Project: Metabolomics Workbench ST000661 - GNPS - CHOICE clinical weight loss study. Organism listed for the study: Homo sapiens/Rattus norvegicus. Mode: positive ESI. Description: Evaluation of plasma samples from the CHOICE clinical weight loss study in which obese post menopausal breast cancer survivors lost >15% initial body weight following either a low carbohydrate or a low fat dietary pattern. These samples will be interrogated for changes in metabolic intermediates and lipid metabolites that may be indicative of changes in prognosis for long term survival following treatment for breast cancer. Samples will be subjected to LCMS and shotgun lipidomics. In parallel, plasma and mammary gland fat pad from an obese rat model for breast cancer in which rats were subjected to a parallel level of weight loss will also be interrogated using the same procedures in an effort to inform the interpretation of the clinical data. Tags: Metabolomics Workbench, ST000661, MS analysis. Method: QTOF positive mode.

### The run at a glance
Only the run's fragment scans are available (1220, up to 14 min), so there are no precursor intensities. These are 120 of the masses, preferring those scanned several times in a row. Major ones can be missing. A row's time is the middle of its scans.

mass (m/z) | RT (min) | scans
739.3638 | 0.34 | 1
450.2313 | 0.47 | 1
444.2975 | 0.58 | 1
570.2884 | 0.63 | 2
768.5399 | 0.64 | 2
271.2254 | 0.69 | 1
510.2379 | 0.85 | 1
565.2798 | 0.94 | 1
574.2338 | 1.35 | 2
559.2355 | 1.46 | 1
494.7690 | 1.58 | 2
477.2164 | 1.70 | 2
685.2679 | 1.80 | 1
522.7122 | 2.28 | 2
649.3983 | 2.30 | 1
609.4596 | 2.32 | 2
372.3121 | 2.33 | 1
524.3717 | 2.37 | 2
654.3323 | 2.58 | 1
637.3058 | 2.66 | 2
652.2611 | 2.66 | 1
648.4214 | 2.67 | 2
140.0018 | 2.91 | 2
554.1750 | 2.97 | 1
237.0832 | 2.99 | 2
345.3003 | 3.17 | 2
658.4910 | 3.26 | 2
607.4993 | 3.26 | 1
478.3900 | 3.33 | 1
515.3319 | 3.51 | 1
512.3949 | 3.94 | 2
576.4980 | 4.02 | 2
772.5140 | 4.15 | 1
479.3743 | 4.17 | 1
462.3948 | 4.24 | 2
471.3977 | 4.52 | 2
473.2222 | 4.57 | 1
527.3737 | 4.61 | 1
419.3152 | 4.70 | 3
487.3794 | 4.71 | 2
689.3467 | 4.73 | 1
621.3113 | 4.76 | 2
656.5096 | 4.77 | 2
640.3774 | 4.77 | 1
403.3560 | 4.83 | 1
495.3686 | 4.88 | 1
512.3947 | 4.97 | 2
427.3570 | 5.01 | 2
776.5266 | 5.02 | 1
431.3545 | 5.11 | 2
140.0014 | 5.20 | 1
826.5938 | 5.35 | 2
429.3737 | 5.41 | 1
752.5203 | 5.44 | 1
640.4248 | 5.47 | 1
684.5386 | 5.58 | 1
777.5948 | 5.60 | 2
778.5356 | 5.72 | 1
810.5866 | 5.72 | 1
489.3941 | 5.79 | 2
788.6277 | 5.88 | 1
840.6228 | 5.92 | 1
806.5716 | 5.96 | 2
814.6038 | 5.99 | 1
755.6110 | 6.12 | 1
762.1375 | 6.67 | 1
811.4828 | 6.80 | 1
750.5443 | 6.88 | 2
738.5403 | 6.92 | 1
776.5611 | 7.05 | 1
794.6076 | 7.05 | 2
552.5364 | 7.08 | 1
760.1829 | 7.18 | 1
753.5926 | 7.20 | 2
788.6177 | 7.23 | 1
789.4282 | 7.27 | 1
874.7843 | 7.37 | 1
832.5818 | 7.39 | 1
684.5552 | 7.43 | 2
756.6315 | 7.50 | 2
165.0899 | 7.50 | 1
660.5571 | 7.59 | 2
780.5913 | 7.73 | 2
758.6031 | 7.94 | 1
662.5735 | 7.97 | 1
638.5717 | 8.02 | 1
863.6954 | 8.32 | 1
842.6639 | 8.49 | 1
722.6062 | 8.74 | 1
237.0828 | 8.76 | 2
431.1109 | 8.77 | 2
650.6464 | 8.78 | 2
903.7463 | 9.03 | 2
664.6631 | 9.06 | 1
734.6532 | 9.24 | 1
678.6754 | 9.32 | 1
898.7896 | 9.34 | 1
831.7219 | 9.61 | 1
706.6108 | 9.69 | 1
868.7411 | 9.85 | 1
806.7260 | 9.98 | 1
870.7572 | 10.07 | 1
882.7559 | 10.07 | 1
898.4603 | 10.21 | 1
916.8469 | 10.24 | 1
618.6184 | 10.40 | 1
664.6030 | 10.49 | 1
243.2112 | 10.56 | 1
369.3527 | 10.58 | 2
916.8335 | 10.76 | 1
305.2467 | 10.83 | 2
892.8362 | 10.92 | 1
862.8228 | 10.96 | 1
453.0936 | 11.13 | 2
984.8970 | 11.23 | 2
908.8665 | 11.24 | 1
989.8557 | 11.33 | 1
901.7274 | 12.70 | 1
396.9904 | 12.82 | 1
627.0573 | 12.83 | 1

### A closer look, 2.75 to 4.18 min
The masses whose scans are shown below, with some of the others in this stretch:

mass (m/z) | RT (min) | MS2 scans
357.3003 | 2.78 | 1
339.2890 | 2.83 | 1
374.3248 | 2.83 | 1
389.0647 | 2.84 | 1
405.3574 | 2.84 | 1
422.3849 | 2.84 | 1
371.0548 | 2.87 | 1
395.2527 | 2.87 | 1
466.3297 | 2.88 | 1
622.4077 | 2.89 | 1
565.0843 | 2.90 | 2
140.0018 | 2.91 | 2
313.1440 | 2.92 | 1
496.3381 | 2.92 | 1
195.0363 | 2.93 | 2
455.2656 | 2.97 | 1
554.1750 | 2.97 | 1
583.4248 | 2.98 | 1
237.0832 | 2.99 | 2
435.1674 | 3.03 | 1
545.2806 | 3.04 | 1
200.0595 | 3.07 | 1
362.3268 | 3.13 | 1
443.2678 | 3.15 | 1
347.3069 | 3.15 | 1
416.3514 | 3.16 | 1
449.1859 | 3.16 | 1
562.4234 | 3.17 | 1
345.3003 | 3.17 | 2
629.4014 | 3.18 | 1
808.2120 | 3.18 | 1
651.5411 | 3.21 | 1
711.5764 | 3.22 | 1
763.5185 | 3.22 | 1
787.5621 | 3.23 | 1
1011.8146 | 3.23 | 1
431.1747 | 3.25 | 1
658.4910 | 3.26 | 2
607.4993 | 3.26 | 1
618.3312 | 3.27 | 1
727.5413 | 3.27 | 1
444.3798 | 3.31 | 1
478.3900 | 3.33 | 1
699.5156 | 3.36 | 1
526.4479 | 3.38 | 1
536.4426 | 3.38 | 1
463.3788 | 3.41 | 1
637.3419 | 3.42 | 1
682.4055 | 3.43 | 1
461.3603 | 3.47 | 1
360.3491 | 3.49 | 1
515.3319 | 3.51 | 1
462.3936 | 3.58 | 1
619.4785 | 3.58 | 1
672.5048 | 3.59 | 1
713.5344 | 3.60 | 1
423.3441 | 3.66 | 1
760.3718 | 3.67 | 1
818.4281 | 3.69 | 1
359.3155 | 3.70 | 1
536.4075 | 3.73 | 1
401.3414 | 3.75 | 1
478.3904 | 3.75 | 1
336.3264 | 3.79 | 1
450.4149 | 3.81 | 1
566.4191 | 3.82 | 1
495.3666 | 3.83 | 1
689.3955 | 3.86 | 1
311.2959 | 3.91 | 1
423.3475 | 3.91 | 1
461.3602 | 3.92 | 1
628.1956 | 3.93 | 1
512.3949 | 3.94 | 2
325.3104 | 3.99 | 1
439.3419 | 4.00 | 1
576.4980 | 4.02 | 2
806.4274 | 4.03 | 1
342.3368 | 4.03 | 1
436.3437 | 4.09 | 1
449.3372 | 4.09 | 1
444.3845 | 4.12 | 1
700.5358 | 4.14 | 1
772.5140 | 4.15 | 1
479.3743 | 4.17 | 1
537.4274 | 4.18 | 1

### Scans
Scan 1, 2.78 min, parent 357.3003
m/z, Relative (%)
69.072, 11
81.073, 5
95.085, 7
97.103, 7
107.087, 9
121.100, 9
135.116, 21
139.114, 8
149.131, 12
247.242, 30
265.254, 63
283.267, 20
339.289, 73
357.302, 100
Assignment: Ion C21H41O4+, likely [M+H]+ of C21H40O4; structure open. This scan alone may not settle the call. Estimated probability 0.92.
Peak assignments:
- 357.302 = C21H41O4+ (precursor)
- 339.289 = C21H39O3+
- 265.254 = C18H33O+
- 247.242 = C18H31+
- 107.087 = C8H11+
- 95.085 = C7H11+

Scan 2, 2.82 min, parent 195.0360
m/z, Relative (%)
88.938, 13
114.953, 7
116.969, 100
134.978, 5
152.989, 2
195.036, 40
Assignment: Likely inorganic or metal-containing ion. Estimated probability 0.80.

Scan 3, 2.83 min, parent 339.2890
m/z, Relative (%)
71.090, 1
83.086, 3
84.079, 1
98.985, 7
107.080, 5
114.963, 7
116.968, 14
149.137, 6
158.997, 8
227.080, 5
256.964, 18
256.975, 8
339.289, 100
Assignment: The ion is C21H39O3+. This scan alone may not settle the call.

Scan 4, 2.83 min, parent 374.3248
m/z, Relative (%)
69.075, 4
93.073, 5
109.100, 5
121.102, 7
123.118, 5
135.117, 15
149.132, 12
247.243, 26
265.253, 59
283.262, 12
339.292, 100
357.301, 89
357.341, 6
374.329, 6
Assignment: Elutes with scan 1, and together they fit one molecule, C21H40O4, as [M+H]+ there and [M+NH4]+ here. Lipid MG 18:1 (C21H40O4, [M+NH4]+); chains and positions are not fixed. Estimated probability 0.90.
Peak assignments:
- 374.329 = C21H44NO4+ (precursor)
- 357.301 = C21H41O4+
- 339.292 = C21H39O3+
- 283.262 = C18H35O2+
- 265.253 = C18H33O+
- 247.243 = C18H31+
- 149.132 = C11H17+
- 135.117 = C10H15+
- 123.118 = C9H15+
- 121.102 = C9H13+

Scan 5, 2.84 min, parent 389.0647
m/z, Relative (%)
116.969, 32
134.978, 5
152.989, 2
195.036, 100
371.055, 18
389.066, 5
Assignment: The ion at 195.036 would be the monomer if this is a proton-bound dimer. Mass differences fit H2O to 371.055.

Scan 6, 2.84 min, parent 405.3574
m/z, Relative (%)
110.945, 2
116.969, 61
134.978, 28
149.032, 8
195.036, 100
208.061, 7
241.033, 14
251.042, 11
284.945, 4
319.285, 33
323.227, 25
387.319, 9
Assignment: The ion is C23H49O5+. This ion alone may not settle the call. Some main peaks are unassigned, so the spectrum may be mixed.

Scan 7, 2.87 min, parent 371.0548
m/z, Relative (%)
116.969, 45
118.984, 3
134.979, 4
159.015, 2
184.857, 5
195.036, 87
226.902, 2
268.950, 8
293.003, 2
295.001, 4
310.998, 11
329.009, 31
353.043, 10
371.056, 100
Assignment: Likely metal adduct ion. Estimated probability 0.78.

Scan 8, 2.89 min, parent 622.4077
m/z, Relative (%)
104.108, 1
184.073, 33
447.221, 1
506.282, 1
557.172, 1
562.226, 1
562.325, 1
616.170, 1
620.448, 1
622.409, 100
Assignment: The ion is C31H61NO9P+. This scan alone may not settle the call. Estimated probability 0.91.
Peak assignments:
- 622.409 = C31H61NO9P+ (precursor)
- 184.073 = C5H15NO4P+

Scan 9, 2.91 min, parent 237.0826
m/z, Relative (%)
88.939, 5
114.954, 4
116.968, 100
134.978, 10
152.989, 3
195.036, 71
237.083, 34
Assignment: Likely inorganic or metal-containing ion. Estimated probability 0.93.

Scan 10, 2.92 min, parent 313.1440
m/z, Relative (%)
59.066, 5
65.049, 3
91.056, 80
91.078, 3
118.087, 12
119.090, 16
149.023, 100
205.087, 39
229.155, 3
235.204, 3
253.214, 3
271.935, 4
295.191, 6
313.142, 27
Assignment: Likely Benzyl butyl phthalate, CCCCOC(=O)c1ccccc1C(=O)OCc1ccccc1 or a close isomer (C19H20O4, [M+H]+). This scan alone may not settle the call. Estimated probability 0.85.
Peak assignments:
- 313.142 = C19H21O4+ (precursor)
- 205.087 = C12H13O3+
- 149.023 = C8H5O3+

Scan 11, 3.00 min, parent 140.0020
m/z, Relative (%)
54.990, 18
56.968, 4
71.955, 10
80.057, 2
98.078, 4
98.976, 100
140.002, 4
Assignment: Likely inorganic or metal-containing ion. Estimated probability 0.80.

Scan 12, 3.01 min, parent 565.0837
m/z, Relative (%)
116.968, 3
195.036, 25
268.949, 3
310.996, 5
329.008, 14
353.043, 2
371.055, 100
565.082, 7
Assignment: Tentative formulas, best first: C16H27N2O16P2+ 0.17; C27H22N2O8PS+ 0.14.

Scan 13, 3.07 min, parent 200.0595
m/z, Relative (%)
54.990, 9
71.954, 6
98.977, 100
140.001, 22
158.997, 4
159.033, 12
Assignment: Reads as calcium adduct ion (CaC7H14NO3+). Estimated probability 0.58.

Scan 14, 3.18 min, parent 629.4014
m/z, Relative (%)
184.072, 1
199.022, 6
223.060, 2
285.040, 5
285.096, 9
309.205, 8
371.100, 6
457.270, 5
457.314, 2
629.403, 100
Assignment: Ion formula probably C35H58NaO8+. This scan alone may not settle the call. Estimated probability 0.60.
Peak assignments:
- 629.403 = C35H58NaO8+ (precursor)
- 457.314 = C23H46NaO7+
- 223.060 = C11H11O5+
- 199.022 = C6H8NaO6+

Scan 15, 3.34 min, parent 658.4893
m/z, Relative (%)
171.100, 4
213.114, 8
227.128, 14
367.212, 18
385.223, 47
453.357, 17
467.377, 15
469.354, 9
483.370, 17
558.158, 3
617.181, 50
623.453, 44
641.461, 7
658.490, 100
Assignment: Mass differences fit NH3 to 641.461, H2O + NH3 to 623.453.

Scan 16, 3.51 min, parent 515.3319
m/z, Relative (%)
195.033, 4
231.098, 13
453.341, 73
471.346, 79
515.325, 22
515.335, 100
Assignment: Ion formula probably C29H48NaO6+. This scan alone may not settle the call.

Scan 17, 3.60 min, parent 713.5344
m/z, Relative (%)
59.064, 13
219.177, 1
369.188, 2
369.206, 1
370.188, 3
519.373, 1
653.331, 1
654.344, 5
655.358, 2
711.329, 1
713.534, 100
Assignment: Ion formula probably C39H73N2O9+. This ion alone may not settle the call.

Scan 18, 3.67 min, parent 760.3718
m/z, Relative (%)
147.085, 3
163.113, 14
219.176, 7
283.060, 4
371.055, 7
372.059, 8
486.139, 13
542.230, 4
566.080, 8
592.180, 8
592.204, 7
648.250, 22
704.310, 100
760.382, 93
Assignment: Mass differences fit C4H8 to 704.310. By mass alone: 163.113 C11H15O+.

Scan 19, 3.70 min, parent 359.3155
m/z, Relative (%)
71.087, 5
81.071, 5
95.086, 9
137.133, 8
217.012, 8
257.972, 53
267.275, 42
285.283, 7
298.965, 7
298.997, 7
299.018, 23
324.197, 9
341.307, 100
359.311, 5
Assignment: Tentatively the lipid MG 18:0 (C21H42O4, [M+H]+).

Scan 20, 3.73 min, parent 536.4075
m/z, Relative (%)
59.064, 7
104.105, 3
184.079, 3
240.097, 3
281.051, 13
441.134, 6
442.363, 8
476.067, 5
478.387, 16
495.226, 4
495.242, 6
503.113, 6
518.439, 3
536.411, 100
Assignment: Ion formula probably C28H59NO6P+. This scan alone may not settle the call.

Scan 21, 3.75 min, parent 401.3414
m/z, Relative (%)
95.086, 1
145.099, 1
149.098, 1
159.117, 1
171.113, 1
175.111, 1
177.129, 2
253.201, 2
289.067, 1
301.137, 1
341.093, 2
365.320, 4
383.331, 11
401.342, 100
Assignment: Ion C27H45O2+, likely [M+H]+ of C27H44O2; structure open. This scan alone may not settle the call. Estimated probability 0.81.
Ranked candidates for C27H44O2 [M+H]+:
- alfacalcidol, C=C1C(=CC=C2CCCC3(C)C2CCC3C(C)CCCC(C)C)CC(O)CC1O, p=0.24
- 7-Dehydrocholesterol 5,6-oxide, CC(C)CCCC(C)C1CCC2C3=CC4OC45CC(O)CCC5(C)C3CCC21C, p=0.08
- 7alpha-Hydroxy-4-cholesten-3-one, CC(C)CCCC(C)C1CCC2C3C(O)C=C4CC(=O)CCC4(C)C3CCC12C, p=0.06
- CC(CO)CCCC(C)C1CCC2C3C(=O)C=C4CCCCC4(C)C3CCC12C, p=0.04
- other, p=0.58
Peak assignments:
- 401.342 = C27H45O2+ (precursor)
- 383.331 = C27H43O+
- 365.320 = C27H41+
- 177.129 = C12H17O+
- 175.111 = C12H15O+
- 159.117 = C12H15+
- 95.086 = C7H11+

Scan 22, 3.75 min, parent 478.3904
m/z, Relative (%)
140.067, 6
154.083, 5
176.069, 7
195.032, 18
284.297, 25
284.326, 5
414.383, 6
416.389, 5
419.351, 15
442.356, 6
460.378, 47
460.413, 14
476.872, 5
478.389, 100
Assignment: Ion formula probably C29H52NO4+.

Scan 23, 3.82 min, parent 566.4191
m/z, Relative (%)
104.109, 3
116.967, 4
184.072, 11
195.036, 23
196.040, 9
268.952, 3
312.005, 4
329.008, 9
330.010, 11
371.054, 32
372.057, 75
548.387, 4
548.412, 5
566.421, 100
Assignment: Ion formula probably C29H61NO7P+.

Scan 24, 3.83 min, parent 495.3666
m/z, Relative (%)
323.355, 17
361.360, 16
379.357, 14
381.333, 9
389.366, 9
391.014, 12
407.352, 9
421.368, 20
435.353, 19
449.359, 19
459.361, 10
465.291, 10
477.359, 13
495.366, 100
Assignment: Ion formula probably C29H51O6+. This ion alone may not settle the call.

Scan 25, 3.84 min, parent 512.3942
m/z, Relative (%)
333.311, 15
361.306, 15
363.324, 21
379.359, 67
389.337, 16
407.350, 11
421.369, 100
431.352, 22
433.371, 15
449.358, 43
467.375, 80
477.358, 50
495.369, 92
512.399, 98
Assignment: Ion C29H54NO6+, likely [M+NH4]+ of C29H50O6; structure open. Estimated probability 0.87.
Peak assignments:
- 512.399 = C29H54NO6+ (precursor)
- 495.369 = C29H51O6+
- 477.358 = C29H49O5+
- 467.375 = C28H51O5+
- 433.371 = C28H49O3+
- 431.352 = C28H47O3+
- 421.369 = C27H49O3+
- 379.359 = C25H47O2+
- 363.324 = C24H43O2+

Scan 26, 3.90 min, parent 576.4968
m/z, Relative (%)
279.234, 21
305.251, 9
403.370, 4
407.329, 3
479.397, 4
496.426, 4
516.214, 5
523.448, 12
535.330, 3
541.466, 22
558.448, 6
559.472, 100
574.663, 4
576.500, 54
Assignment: Ion C36H66NO4+, likely [M+NH4]+ of C36H62O4; structure open. This scan alone may not settle the call. Estimated probability 0.71.
Ranked candidates for C36H62O4 [M+NH4]+:
- CCCCCC1C=CC2C(C=CC(CCCCCCCC(=O)O)C2CCCCCCCC(=O)O)C1CCCCC, p=0.07
- CCCCCC=CCC=CCC=CCC=CCCCC(=O)OCCCCCCCCCCCCCCCC(=O)O, p=0.03
- other, p=0.90
Peak assignments:
- 576.500 = C36H66NO4+ (precursor)
- 559.472 = C36H63O4+
- 541.466 = C36H61O3+
- 279.234 = C18H31O2+

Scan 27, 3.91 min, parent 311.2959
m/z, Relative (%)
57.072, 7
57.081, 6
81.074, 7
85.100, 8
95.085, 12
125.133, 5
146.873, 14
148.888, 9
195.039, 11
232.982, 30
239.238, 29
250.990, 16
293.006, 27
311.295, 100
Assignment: The ion is C20H39O2+. This scan alone may not settle the call.

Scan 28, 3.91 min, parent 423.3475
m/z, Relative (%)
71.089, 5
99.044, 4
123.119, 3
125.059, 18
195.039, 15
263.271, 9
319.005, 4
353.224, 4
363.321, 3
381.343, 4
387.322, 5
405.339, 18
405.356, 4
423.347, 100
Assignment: Ion formula probably C26H47O4+.

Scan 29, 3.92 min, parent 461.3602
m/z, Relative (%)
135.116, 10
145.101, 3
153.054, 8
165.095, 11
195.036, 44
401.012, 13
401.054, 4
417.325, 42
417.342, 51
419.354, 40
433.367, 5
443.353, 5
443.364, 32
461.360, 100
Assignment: The ion is C29H49O4+. This scan alone may not settle the call.

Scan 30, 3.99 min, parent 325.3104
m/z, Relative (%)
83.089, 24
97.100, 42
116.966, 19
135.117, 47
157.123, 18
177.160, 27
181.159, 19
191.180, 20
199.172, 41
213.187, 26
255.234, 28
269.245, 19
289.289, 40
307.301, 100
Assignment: Mass differences fit H2O to 307.301, 2 H2O to 289.289. By mass alone: 157.123 C9H17O2+.

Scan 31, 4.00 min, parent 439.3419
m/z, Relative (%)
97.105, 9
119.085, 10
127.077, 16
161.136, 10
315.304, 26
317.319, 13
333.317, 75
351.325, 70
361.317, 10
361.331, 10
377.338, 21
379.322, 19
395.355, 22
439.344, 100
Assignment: Ion C26H47O5+, likely [M+H]+ of C26H46O5; structure open. Estimated probability 0.89.
Ranked candidates for C26H46O5 [M+H]+:
- CCCCCCCCCCCCCCCCCC=C1CC(CO)(COC(C)=O)OC1=O, p=0.46
- other, p=0.54
Peak assignments:
- 439.344 = C26H47O5+ (precursor)
- 395.355 = C25H47O3+
- 379.322 = C24H43O3+
- 351.325 = C23H43O2+
- 333.317 = C23H41O+
- 317.319 = C23H41+
- 315.304 = C23H39+

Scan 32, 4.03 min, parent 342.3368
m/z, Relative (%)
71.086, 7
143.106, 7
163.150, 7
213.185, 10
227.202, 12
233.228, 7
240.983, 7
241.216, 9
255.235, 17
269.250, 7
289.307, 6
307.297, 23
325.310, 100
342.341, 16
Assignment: The ion is C21H44NO2+. This scan alone may not settle the call. Estimated probability 0.95.
Ranked candidates for C21H43NO2 [M+H]+:
- 21-aminohenicosanoic acid, NCCCCCCCCCCCCCCCCCCCCC(=O)O, p=0.08
- other, p=0.92
Peak assignments:
- 342.341 = C21H44NO2+ (precursor)
- 325.310 = C21H41O2+
- 241.216 = C15H29O2+
- 227.202 = C14H27O2+
- 213.185 = C13H25O2+
- 71.086 = C5H11+

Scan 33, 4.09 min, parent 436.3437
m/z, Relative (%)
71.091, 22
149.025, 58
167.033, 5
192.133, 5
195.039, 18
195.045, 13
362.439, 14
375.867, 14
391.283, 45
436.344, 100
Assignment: Ion formula probably C26H46NO4+. This spectrum alone may not be enough to confirm it.

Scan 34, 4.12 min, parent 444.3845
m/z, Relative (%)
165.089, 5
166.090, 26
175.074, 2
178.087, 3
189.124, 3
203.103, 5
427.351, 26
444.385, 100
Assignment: Ion formula probably C29H50NO2+. This ion alone may not settle the call.

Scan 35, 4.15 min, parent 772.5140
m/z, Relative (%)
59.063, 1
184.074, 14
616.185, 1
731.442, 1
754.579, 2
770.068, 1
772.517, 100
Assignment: Likely the lipid PS 35:3 (C41H74NO10P, [M+H]+). Estimated probability 0.72.
Peak assignments:
- 772.517 = C41H75NO10P+ (precursor)
- 184.074 = C5H15NO4P+

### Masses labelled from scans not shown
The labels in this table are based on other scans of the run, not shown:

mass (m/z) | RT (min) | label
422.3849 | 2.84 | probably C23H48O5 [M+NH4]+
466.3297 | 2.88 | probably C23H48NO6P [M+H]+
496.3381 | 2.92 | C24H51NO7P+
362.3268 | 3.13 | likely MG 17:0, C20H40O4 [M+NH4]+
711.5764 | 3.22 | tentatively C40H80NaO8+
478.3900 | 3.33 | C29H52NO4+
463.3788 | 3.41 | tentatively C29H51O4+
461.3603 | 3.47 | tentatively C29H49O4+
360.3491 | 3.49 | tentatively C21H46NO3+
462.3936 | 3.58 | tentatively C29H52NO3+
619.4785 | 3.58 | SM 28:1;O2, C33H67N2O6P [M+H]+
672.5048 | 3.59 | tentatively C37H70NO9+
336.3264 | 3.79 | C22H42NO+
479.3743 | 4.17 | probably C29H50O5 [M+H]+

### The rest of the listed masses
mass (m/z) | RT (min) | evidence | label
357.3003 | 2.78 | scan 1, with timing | probably [M+H]+ of the molecule that gives 374.3248 (MG 18:1)
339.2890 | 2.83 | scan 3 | probably C21H39O3+
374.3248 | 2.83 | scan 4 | MG 18:1, C21H40O4 [M+NH4]+
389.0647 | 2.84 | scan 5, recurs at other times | no label (perhaps background, or a peak's tail)
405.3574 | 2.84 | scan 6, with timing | probably [M+H]+ of the molecule that gives 422.3849 (C23H48O5)
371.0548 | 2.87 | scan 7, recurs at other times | probably a metal adduct ion (perhaps background, or a peak's tail)
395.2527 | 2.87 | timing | probably [M+K]+ of the molecule that gives 374.3248 (MG 18:1)
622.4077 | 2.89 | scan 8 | probably C31H61NO9P+
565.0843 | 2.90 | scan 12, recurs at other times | no label (perhaps background, or a peak's tail)
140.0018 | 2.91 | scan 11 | probably an inorganic or metal-containing ion
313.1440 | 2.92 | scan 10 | likely Benzyl butyl phthalate or an isomer, C19H20O4 [M+H]+, usually a lab contaminant
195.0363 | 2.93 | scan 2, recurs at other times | probably an inorganic or metal-containing ion (perhaps background, or a peak's tail)
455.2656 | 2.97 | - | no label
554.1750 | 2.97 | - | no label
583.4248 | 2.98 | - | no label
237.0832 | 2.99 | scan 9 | probably an inorganic or metal-containing ion
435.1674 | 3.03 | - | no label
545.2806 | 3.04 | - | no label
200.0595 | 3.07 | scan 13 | probably a calcium adduct ion
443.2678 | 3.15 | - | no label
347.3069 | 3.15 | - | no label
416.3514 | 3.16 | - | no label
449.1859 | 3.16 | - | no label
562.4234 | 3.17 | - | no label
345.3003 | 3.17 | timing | probably [M+H]+ of the molecule that gives 362.3268 (likely MG 17:0)
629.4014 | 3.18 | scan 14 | tentatively C35H58NaO8+
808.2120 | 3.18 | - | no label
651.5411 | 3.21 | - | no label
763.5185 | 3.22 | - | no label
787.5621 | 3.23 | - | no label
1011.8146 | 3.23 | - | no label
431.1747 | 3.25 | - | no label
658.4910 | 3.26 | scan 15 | no label
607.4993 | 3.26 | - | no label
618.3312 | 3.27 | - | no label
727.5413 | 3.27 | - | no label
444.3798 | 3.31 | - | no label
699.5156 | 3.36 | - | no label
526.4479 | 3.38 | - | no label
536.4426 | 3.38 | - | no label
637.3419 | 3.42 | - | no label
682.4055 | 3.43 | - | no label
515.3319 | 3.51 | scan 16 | tentatively C29H48NaO6+
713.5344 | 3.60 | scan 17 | tentatively C39H73N2O9+
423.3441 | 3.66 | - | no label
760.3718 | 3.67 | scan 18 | no label
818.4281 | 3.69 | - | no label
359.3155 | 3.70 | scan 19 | tentatively MG 18:0, C21H42O4 [M+H]+
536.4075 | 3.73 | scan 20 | tentatively C28H59NO6P+
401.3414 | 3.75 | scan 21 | probably C27H44O2 [M+H]+
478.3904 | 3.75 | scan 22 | tentatively C29H52NO4+
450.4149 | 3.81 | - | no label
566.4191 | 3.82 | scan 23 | tentatively C29H61NO7P+
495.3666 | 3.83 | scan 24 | tentatively C29H51O6+
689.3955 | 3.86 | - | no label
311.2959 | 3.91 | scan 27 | probably C20H39O2+
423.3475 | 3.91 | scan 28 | tentatively C26H47O4+
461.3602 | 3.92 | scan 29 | probably C29H49O4+
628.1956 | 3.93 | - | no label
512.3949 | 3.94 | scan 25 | probably C29H50O6 [M+NH4]+
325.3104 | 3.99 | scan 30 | no label
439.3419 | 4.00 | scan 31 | probably C26H46O5 [M+H]+
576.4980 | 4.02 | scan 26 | probably C36H62O4 [M+NH4]+
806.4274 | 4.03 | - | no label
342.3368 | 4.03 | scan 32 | probably C21H44NO2+
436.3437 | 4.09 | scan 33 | tentatively C26H46NO4+
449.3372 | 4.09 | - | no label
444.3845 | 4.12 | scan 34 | tentatively C29H50NO2+
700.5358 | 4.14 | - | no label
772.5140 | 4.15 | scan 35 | likely PS 35:3, C41H74NO10P [M+H]+
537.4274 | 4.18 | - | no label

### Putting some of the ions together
- At 2.83 min, 3 masses probably come from one molecule, MG 18:1 (C21H40O4): 374.3248 [M+NH4]+, 357.3003 [M+H]+ and 395.2527 [M+K]+.
- At 2.84 min, 2 masses probably come from one molecule, C23H48O5: 422.3849 [M+NH4]+ and 405.3574 [M+H]+.
- At 3.13 min, 2 masses probably come from one molecule, likely MG 17:0 (C20H40O4): 362.3268 [M+NH4]+ and 345.3003 [M+H]+.